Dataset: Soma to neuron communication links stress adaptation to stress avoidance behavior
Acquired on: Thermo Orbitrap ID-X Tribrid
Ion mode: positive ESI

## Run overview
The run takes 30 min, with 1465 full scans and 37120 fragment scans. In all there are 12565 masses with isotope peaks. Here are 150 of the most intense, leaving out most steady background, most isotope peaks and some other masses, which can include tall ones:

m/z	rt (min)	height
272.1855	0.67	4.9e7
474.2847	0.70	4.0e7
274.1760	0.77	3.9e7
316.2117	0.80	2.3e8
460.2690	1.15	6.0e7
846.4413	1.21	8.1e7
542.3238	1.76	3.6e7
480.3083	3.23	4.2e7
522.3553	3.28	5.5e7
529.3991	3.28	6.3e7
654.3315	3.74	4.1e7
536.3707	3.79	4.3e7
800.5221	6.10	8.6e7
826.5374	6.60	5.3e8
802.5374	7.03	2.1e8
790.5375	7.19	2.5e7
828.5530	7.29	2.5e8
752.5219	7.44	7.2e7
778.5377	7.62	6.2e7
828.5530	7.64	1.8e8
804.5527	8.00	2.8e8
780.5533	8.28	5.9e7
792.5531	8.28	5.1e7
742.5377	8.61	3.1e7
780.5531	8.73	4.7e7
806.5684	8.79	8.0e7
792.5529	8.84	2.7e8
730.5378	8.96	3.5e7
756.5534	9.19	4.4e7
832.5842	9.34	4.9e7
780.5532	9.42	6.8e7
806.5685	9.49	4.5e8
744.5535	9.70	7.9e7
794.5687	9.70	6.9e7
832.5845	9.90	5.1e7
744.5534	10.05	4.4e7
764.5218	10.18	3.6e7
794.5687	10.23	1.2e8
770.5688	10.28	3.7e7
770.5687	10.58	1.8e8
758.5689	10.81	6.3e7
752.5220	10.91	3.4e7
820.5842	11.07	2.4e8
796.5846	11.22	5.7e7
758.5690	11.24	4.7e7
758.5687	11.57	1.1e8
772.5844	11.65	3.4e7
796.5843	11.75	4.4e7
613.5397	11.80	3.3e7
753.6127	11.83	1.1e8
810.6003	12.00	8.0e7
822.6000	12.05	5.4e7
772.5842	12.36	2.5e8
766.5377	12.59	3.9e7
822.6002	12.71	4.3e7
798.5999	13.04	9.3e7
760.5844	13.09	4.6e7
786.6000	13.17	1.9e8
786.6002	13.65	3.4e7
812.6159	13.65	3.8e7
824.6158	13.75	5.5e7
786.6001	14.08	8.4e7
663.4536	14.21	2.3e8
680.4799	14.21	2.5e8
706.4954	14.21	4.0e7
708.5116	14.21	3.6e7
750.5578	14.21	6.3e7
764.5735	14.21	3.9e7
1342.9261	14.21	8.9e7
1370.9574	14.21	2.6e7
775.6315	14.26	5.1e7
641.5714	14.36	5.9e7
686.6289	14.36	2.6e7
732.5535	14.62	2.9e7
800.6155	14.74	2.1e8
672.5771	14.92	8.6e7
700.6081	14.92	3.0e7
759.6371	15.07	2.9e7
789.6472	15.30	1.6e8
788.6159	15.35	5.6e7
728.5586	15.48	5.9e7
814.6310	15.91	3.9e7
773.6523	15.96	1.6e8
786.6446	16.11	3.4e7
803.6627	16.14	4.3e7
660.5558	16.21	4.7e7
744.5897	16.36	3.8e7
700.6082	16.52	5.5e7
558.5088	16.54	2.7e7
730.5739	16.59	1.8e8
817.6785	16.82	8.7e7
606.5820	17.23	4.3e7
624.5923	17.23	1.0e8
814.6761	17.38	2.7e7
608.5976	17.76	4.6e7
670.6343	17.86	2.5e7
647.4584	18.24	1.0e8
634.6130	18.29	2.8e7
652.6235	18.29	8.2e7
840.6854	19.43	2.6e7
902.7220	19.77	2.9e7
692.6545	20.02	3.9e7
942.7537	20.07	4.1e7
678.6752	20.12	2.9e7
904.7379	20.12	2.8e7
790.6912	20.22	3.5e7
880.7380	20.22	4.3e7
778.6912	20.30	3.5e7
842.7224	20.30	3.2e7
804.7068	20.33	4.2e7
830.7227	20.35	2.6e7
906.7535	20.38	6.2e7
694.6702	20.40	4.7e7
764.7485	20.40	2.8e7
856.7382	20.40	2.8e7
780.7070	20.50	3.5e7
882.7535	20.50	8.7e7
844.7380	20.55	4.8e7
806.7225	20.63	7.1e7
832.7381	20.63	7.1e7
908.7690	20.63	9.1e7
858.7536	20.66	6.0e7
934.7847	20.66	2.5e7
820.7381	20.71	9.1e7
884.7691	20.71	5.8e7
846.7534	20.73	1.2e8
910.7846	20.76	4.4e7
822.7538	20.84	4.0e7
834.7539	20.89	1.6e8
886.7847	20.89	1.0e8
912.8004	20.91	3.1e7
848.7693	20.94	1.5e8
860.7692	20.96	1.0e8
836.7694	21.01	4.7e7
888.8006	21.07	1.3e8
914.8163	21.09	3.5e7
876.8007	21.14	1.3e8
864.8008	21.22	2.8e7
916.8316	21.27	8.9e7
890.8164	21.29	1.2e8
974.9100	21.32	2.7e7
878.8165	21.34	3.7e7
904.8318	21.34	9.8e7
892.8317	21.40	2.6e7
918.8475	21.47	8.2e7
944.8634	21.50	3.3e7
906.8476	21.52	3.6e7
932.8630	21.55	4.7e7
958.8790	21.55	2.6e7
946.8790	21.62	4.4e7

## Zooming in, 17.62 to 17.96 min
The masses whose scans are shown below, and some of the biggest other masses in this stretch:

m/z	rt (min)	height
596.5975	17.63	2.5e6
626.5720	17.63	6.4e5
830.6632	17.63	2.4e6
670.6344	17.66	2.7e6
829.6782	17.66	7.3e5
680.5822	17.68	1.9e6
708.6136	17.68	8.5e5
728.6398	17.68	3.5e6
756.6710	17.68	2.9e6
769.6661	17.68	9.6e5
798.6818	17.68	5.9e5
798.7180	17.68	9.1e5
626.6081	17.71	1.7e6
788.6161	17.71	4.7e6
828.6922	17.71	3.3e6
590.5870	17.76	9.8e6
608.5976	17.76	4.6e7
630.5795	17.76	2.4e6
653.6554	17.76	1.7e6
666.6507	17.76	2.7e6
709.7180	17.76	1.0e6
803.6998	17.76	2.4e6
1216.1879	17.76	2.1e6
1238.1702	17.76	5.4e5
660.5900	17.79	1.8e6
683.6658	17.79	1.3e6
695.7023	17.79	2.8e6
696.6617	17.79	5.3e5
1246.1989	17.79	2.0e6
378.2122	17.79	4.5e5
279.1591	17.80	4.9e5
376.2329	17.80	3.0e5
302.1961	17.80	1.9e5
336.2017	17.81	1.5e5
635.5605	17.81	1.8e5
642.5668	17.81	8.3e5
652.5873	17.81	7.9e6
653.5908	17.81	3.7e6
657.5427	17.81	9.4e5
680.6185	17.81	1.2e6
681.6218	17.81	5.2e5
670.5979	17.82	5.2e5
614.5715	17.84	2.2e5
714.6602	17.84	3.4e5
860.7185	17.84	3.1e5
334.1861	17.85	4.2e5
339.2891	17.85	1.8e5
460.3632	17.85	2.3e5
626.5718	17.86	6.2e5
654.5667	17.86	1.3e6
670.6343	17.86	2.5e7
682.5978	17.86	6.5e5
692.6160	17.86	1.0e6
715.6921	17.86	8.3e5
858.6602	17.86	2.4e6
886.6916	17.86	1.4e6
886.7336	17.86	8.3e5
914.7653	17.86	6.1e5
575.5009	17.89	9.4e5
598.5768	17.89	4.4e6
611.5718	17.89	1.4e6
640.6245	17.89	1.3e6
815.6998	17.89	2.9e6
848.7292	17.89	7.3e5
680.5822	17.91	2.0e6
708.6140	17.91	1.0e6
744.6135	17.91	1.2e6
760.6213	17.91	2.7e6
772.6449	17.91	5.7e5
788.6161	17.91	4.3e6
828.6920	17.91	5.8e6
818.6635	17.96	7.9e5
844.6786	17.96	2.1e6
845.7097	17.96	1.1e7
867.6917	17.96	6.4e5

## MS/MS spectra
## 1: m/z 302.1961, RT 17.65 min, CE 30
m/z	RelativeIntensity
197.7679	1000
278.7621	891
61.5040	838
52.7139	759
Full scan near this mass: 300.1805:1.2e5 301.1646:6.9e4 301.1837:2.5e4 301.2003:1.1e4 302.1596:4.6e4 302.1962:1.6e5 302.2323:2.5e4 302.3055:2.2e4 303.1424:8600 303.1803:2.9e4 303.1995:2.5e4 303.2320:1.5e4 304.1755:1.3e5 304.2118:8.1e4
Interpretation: Ion formula probably C15H28NO5+. This scan alone may not settle the call. Much of the strong signal is not assigned to this ion.

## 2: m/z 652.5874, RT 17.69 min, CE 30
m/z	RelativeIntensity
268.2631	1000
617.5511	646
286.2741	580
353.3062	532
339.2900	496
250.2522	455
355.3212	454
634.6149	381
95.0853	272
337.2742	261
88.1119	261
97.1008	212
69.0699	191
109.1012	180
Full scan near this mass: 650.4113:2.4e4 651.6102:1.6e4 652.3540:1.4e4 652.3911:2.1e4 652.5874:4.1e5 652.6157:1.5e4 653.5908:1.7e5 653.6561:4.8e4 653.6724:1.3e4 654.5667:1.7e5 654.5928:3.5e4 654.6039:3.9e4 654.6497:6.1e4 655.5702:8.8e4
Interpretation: Ion formula C40H78NO5+; adduct and structure open. (p = 1.00). Likely class: Glycerolipids.
Assigned peaks: 69.0699 C5H9+; 95.0853 C7H11+; 97.1008 C7H13+; 109.1012 C8H13+; 250.2522 C17H32N+; 268.2631 C17H34NO+; 286.2741 C17H36NO2+; 353.3062 C25H39N+•

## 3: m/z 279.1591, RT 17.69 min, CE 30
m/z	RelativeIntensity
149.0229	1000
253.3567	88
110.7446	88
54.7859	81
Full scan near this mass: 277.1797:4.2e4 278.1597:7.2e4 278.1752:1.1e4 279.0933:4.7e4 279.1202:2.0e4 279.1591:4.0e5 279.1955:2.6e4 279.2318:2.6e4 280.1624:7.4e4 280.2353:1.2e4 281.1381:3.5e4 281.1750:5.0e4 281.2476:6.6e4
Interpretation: Ion formula C16H23O4+; adduct and structure open. (p = 0.98). Likely class: Benzene and substituted derivatives. This scan alone may not settle the call.
Assigned peaks: 149.0229 C8H5O3+
Ranked candidates for C16H22O4 [M+H]+: Dibutyl phthalate, CCCCOC(=O)c1ccccc1C(=O)OCCCC, p=0.29; Diisobutyl phthalate, CC(C)COC(=O)c1ccccc1C(=O)OCC(C)C, p=0.09; Octyl hydrogen phthalate, CCCCCCCCOC(=O)c1ccccc1C(=O)O, p=0.08; something else, p=0.54

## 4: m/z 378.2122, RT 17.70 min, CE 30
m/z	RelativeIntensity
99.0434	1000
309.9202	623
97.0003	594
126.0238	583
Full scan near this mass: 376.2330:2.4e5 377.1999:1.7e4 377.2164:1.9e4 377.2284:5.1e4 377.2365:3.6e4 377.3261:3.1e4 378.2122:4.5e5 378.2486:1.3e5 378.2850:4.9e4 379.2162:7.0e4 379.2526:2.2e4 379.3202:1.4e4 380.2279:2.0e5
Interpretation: Ion formula probably C17H32NO8+. This scan alone may not settle the call. Much of the strong signal is not assigned to this ion.

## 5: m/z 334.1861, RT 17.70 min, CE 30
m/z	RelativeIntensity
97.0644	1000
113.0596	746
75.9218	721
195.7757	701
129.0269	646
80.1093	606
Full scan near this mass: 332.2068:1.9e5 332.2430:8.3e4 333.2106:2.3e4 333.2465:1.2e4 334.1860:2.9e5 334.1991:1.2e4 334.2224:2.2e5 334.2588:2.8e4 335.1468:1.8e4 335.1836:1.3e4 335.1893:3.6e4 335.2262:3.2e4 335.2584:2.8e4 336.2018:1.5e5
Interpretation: Ion formula C15H28NO7+; adduct and structure open. This scan alone may not settle the call.

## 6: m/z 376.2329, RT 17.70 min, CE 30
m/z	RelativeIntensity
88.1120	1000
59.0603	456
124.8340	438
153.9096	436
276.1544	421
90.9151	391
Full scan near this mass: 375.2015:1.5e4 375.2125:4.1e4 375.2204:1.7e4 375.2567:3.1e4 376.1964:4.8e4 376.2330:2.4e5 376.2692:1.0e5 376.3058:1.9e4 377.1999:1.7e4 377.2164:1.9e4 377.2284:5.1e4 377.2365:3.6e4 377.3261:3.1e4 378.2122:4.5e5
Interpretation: Ion formula probably C18H34NO7+. This scan alone may not settle the call. Much of the strong signal is not assigned to this ion.

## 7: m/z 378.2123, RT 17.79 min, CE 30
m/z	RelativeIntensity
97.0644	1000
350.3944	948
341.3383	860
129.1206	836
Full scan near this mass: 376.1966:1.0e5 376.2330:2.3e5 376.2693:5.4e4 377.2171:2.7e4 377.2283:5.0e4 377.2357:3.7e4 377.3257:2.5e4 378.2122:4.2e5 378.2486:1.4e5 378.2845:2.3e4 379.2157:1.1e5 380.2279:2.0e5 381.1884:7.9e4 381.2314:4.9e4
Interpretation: Ion formula probably C17H32NO8+. This scan alone may not settle the call. Much of the strong signal is not assigned to this ion.

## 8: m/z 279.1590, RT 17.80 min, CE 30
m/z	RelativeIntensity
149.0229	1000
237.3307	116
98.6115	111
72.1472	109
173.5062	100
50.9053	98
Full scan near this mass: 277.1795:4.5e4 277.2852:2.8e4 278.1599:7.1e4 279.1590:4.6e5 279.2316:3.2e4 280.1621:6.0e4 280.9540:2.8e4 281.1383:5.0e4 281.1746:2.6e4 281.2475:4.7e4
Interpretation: C16H23O4+; most likely C16H22O4 as [M+H]+. No structure assigned. (p = 0.89). Likely class: Benzene and substituted derivatives. This scan alone may not settle the call.
Assigned peaks: 149.0229 C8H5O3+

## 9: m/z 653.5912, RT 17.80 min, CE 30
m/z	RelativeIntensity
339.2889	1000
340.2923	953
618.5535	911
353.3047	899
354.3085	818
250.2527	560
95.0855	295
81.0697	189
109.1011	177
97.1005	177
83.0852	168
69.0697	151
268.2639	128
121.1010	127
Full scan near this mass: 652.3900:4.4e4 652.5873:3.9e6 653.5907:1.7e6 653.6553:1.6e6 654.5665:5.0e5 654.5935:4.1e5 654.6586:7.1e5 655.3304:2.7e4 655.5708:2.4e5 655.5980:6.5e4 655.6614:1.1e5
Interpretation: Tentatively the lipid Cer 40:2;O4 (C40H77NO5, [M+H]+). The selected precursor is its M+1 isotope peak. (p = 0.66)

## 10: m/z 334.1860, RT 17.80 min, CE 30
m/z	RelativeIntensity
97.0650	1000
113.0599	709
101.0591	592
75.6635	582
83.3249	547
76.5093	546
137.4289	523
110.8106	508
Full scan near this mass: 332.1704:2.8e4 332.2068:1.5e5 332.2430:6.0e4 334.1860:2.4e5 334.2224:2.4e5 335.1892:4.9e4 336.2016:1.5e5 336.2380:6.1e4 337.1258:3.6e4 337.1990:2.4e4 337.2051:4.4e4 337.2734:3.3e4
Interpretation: Ion formula C15H28NO7+; adduct and structure open. Much of the strong signal is not assigned to this ion. The spectrum may be mixed.

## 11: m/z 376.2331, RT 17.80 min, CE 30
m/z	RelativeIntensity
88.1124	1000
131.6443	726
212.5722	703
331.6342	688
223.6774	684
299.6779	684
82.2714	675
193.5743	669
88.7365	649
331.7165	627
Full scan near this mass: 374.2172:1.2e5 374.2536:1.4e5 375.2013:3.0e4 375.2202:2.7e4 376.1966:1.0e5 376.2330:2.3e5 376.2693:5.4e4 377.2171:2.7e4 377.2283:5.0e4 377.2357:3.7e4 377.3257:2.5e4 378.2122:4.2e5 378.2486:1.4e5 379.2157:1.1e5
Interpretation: Ion formula probably C18H34NO7+. This scan alone may not settle the call. Much of the strong signal is not assigned to this ion.

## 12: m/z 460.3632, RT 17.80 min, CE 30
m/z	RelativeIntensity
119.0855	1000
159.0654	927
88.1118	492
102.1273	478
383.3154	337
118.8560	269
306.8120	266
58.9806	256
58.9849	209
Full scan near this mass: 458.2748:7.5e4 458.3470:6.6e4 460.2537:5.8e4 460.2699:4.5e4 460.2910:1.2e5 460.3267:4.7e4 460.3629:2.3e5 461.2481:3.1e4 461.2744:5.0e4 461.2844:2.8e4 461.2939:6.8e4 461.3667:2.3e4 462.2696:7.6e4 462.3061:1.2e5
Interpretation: Ion formula C25H50NO6+; adduct and structure open. (p = 0.96).
Assigned peaks: 119.0855 C9H11+; 159.0654 C7H11O4+; 383.3154 C23H43O4+ (loss of C2H7NO2)

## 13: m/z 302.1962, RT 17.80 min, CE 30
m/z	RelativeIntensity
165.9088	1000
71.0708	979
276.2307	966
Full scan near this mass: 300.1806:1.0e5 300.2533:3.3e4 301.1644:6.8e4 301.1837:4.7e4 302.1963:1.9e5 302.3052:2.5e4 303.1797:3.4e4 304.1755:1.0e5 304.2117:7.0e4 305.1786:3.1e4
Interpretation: Ion formula probably C15H28NO5+.

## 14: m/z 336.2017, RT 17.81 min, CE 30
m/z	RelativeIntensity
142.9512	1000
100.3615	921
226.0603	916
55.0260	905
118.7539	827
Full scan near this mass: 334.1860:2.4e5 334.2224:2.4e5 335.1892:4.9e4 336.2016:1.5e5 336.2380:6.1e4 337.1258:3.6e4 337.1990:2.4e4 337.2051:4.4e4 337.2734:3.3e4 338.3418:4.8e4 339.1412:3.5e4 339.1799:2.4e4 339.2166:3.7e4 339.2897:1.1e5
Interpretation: Ion formula probably C15H30NO7+. This ion alone may not settle the call. Much of the strong signal is not assigned to this ion.

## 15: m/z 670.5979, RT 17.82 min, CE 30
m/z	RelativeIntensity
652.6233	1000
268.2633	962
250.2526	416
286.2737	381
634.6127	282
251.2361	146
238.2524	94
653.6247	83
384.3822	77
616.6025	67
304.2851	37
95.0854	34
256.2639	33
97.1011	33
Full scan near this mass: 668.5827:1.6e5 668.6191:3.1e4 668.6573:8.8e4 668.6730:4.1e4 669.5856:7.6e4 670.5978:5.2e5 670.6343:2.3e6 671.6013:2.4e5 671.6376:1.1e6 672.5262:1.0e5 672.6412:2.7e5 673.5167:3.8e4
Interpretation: Ion formula probably C40H80NO6+. This ion alone may not settle the call. (p = 0.58) The spectrum may be mixed.
Assigned peaks: 238.2524 C16H32N+; 250.2526 C17H32N+; 251.2361 C17H31O+; 268.2633 C17H34NO+; 286.2737 C17H36NO2+; 384.3822 C24H50NO2+

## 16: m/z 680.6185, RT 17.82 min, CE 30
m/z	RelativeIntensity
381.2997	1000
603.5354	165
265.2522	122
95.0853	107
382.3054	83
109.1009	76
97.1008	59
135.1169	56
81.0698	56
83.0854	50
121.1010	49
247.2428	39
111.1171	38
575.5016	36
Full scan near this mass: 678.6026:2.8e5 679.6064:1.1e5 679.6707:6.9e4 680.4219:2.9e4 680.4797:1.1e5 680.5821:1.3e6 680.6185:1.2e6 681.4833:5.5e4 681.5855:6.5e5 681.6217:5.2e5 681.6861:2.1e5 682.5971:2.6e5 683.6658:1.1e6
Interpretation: Ion formula probably C42H82NO5+.
Assigned peaks: 81.0698 C6H9+; 83.0854 C6H11+; 95.0853 C7H11+; 97.1008 C7H13+; 109.1009 C8H13+; 121.1010 C9H13+; 135.1169 C10H15+; 265.2522 C18H33O+; 381.2997 C23H41O4+

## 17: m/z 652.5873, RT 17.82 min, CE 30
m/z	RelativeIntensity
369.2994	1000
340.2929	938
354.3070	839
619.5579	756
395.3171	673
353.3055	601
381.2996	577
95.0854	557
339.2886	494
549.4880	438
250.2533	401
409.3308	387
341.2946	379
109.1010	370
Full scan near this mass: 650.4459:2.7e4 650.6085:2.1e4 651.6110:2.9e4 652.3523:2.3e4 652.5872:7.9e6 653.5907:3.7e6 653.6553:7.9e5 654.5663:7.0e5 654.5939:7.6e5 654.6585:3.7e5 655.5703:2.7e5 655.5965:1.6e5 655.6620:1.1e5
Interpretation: Ion formula C40H78NO5+; adduct and structure open. (p = 0.91).
Assigned peaks: 95.0854 C7H11+; 109.1010 C8H13+; 250.2533 C17H32N+; 339.2886 C21H39O3+; 369.2994 C22H41O4+; 381.2996 C23H41O4+; 409.3308 C25H45O4+; 549.4880 C35H65O4+

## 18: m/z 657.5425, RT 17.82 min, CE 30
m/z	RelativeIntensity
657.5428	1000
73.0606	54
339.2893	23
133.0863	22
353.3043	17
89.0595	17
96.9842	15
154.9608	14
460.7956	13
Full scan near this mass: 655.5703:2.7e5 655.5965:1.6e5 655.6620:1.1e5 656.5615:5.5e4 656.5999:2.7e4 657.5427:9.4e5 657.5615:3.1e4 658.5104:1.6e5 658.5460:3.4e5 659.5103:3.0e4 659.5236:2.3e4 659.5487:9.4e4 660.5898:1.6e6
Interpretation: Ion formula C40H74NaO5+; adduct and structure open. This ion alone may not settle the call.

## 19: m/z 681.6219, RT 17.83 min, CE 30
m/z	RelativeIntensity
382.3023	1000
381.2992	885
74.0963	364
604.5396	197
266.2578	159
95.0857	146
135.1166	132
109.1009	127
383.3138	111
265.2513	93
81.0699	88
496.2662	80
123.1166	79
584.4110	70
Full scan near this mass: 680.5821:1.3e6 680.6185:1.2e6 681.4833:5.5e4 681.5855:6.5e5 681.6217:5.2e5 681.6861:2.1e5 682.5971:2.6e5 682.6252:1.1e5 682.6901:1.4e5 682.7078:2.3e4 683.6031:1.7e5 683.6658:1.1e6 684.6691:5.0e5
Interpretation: Ion formula probably C42H82NO5+. The selected precursor is its M+1 isotope peak. (p = 0.75) The spectrum may be mixed.

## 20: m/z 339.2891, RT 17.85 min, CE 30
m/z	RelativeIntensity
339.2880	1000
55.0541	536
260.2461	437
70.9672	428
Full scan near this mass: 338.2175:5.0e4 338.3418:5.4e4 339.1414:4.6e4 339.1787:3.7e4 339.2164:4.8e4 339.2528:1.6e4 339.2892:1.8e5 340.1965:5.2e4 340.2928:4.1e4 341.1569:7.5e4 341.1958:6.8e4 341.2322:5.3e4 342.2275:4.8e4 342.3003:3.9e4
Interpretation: Ion formula probably C21H39O3+.

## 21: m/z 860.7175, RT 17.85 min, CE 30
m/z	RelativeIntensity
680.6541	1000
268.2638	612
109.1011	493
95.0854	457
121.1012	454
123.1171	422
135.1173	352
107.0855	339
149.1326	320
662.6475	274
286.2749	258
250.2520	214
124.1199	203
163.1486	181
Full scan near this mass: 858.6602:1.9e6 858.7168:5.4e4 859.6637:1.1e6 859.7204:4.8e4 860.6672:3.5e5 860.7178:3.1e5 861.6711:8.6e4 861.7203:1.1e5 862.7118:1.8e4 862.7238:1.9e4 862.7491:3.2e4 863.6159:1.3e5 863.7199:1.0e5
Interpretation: C49H98NO10+; most likely C49H97NO10 as [M+H]+. No structure assigned. (p = 0.88) The spectrum may be mixed.
Assigned peaks: 95.0854 C7H11+; 107.0855 C8H11+; 109.1011 C8H13+; 121.1012 C9H13+; 123.1171 C9H15+; 135.1173 C10H15+; 149.1326 C11H17+; 163.1486 C12H19+; 250.2520 C17H32N+; 268.2638 C17H34NO+; 680.6541 C43H86NO4+

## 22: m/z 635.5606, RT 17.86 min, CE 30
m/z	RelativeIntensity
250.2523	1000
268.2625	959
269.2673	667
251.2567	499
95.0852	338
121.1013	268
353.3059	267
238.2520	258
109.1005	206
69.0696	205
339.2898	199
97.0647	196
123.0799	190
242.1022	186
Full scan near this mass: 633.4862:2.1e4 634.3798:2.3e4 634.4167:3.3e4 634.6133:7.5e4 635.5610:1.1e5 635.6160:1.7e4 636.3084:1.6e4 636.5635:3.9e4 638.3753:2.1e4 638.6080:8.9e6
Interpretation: Elutes with scan 18, and together they fit one molecule, C40H74O5, as [M+Na]+ there and [M+H]+ here. The ion is then C40H75O5+.

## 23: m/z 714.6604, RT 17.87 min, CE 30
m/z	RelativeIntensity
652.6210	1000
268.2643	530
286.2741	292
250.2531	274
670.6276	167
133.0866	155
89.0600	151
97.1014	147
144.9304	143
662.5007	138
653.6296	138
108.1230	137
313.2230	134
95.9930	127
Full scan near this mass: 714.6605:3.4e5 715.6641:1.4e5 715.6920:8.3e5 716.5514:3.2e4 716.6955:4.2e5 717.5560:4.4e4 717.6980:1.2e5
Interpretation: Low-mass fragments fit 97.1014 C7H13+, 89.0600 C4H9O2+.

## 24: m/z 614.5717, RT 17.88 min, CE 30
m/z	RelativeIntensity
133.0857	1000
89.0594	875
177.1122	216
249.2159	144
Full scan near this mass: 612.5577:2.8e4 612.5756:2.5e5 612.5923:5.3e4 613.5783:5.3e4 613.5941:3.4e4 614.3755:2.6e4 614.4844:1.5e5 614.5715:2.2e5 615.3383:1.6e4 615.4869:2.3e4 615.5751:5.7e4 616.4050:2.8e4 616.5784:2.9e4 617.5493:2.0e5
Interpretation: Ion formula probably C37H76NO5+.

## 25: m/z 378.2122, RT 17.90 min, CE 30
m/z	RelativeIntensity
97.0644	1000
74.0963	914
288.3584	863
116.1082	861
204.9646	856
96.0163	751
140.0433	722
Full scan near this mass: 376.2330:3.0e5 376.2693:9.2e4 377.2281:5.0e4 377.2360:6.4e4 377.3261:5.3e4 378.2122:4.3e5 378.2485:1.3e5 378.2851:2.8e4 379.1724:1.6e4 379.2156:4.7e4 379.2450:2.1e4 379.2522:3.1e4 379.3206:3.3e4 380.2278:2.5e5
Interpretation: Ion formula C17H32NO8+; adduct and structure open. This scan alone may not settle the call. Much of the strong signal is not assigned to this ion.

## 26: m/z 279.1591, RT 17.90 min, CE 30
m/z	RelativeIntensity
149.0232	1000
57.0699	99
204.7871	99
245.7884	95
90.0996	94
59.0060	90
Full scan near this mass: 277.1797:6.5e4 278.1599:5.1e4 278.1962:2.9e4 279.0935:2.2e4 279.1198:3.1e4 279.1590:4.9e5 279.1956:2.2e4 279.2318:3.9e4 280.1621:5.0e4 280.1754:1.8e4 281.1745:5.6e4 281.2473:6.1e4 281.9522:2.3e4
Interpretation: Tentatively Dibutyl phthalate, CCCCOC(=O)c1ccccc1C(=O)OCCCC or a related isomer (C16H22O4, [M+H]+). (p = 0.52). Likely class: Benzene and substituted derivatives.
Assigned peaks: 57.0699 C4H9+; 149.0232 C8H5O3+

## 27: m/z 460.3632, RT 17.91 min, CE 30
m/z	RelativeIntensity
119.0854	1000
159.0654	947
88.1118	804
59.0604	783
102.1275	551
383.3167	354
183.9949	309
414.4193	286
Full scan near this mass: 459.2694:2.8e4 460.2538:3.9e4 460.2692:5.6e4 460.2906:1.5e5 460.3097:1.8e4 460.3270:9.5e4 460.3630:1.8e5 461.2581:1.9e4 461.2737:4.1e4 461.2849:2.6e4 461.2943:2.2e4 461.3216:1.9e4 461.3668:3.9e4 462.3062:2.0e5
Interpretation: Ion formula probably C25H50NO6+. (p = 0.80) The spectrum may be mixed.
Assigned peaks: 119.0854 C9H11+; 159.0654 C7H11O4+

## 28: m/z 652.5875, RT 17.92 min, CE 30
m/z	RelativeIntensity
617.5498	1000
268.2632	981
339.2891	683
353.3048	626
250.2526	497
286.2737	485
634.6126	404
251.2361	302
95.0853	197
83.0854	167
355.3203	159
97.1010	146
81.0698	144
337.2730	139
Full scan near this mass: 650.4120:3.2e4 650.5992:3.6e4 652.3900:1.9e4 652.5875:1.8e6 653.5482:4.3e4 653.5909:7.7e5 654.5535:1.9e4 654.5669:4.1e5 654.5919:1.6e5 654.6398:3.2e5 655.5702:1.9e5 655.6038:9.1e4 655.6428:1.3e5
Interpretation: Comes out with scan 18, and the two masses fit one molecule, C40H74O5, as [M+Na]+ there and [M+NH4]+ here. The ion is then C40H78NO5+.
Assigned peaks: 81.0698 C6H9+; 83.0854 C6H11+; 95.0853 C7H11+; 97.1010 C7H13+; 250.2526 C17H32N+; 251.2361 C17H31O+; 268.2632 C17H34NO+; 286.2737 C17H36NO2+; 337.2730 C21H37O3+; 339.2891 C21H39O3+; 353.3048 C22H41O3+; 355.3203 C22H43O3+; 617.5498 C40H73O4+ (loss of H2O + NH3)

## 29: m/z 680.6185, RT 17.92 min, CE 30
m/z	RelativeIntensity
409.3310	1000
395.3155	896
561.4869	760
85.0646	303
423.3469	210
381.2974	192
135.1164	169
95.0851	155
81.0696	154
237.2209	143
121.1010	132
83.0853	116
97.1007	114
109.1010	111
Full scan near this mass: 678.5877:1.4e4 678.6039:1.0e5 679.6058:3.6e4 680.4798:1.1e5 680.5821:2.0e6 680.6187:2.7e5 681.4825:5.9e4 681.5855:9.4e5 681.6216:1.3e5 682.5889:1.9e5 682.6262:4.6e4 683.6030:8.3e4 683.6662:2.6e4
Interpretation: Ion formula probably C42H82NO5+. The spectrum may be mixed.
Assigned peaks: 81.0696 C6H9+; 83.0853 C6H11+; 85.0646 C5H9O+; 95.0851 C7H11+; 97.1007 C7H13+; 109.1010 C8H13+; 121.1010 C9H13+; 135.1164 C10H15+; 237.2209 C16H29O+; 395.3155 C24H43O4+; 409.3310 C25H45O4+; 423.3469 C26H47O4+

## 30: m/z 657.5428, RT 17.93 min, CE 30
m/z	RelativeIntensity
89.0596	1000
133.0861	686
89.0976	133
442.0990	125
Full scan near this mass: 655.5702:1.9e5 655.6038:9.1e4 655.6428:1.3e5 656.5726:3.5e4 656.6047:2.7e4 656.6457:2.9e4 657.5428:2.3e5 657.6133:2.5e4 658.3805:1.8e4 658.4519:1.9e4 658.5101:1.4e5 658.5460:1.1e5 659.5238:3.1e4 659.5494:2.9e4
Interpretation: Ion formula probably C40H74NaO5+.

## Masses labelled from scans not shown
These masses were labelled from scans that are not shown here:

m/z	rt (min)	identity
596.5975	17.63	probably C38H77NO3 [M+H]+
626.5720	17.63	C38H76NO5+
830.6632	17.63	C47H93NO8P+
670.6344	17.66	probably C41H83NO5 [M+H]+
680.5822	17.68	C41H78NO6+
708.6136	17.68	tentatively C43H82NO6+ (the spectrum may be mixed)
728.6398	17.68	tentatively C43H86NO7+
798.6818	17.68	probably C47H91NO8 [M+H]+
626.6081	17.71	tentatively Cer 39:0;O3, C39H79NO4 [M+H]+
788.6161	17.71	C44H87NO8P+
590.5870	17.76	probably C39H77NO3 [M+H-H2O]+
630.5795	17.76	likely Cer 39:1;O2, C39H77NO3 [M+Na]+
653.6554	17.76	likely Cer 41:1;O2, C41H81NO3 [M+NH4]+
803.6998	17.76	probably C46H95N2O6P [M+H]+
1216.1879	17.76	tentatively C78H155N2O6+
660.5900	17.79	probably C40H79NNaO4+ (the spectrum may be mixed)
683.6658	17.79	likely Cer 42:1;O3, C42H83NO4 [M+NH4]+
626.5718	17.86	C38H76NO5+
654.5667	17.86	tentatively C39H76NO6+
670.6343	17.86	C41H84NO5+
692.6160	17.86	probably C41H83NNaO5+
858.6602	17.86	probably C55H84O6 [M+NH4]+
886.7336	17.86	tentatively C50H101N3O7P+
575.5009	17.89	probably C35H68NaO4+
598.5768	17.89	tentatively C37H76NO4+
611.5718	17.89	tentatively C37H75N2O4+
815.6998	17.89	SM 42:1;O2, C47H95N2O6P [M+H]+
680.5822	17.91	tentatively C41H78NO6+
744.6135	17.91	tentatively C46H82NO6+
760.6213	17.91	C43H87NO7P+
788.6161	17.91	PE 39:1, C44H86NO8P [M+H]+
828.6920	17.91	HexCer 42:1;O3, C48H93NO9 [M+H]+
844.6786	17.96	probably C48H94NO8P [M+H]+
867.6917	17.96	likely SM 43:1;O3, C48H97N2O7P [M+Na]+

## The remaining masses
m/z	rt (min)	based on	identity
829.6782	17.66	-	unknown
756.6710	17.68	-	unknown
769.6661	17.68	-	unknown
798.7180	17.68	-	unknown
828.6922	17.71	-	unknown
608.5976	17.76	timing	probably [M+H]+ of the molecule that gives 630.5795 (likely Cer 39:1;O2)
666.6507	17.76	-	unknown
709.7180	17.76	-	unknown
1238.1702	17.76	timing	probably [2M+Na]+ of the molecule that gives 630.5795 (likely Cer 39:1;O2)
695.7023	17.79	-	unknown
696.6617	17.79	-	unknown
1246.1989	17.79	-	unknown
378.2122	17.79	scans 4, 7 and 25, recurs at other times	tentatively C17H32NO8+ (the spectrum may be mixed) (perhaps background, or a peak's tail)
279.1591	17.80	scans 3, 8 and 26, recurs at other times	tentatively Dibutyl phthalate or an isomer, C16H22O4 [M+H]+, usually a lab contaminant (perhaps background, or a peak's tail)
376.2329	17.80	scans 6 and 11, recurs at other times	tentatively C18H34NO7+ (the spectrum may be mixed) (perhaps background, or a peak's tail)
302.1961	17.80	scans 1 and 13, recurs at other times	tentatively C15H28NO5+ (the spectrum may be mixed) (perhaps background, or a peak's tail)
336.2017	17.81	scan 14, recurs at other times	tentatively C15H30NO7+ (the spectrum may be mixed) (perhaps background, or a peak's tail)
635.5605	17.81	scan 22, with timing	probably [M+H]+ of the molecule that gives 657.5427 (C40H74O5)
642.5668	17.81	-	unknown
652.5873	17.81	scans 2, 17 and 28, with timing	probably [M+NH4]+ of the molecule that gives 657.5427 (C40H74O5)
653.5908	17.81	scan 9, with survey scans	probably an isotope peak of 652.5873
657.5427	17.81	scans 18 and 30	probably C40H74NaO5+, which with 635.5605 and 652.5873 fits [M+Na]+ of C40H74O5
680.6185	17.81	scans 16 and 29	tentatively C42H82NO5+
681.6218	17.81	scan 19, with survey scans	probably an isotope peak of 680.6185
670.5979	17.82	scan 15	tentatively C40H80NO6+ (the spectrum may be mixed)
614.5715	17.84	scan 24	tentatively C37H76NO5+
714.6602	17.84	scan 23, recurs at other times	unknown (perhaps background, or a peak's tail)
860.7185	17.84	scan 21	probably C49H97NO10 [M+H]+ (the spectrum may be mixed)
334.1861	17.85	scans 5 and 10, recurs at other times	probably C15H28NO7+ (perhaps background, or a peak's tail)
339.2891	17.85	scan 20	tentatively C21H39O3+
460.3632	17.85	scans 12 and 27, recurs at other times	C25H50NO6+ (perhaps background, or a peak's tail)
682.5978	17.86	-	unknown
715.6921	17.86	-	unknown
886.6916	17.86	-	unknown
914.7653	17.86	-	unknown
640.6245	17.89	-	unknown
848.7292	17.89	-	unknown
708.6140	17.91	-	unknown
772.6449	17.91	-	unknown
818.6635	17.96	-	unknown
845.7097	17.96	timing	probably [M+H]+ of the molecule that gives 867.6917 (likely SM 43:1;O3)

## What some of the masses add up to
- At 17.76 min, 3 masses probably come from one molecule, likely Cer 39:1;O2 (C39H77NO3): 630.5795 [M+Na]+, 608.5976 [M+H]+ and 1238.1702 [2M+Na]+.
- At 17.81 min, 3 masses probably come from one molecule, C40H74O5: 657.5427 [M+Na]+, 635.5605 [M+H]+ and 652.5873 [M+NH4]+.
- At 17.96 min, 2 masses probably come from one molecule, likely SM 43:1;O3 (C48H97N2O7P): 867.6917 [M+Na]+ and 845.7097 [M+H]+.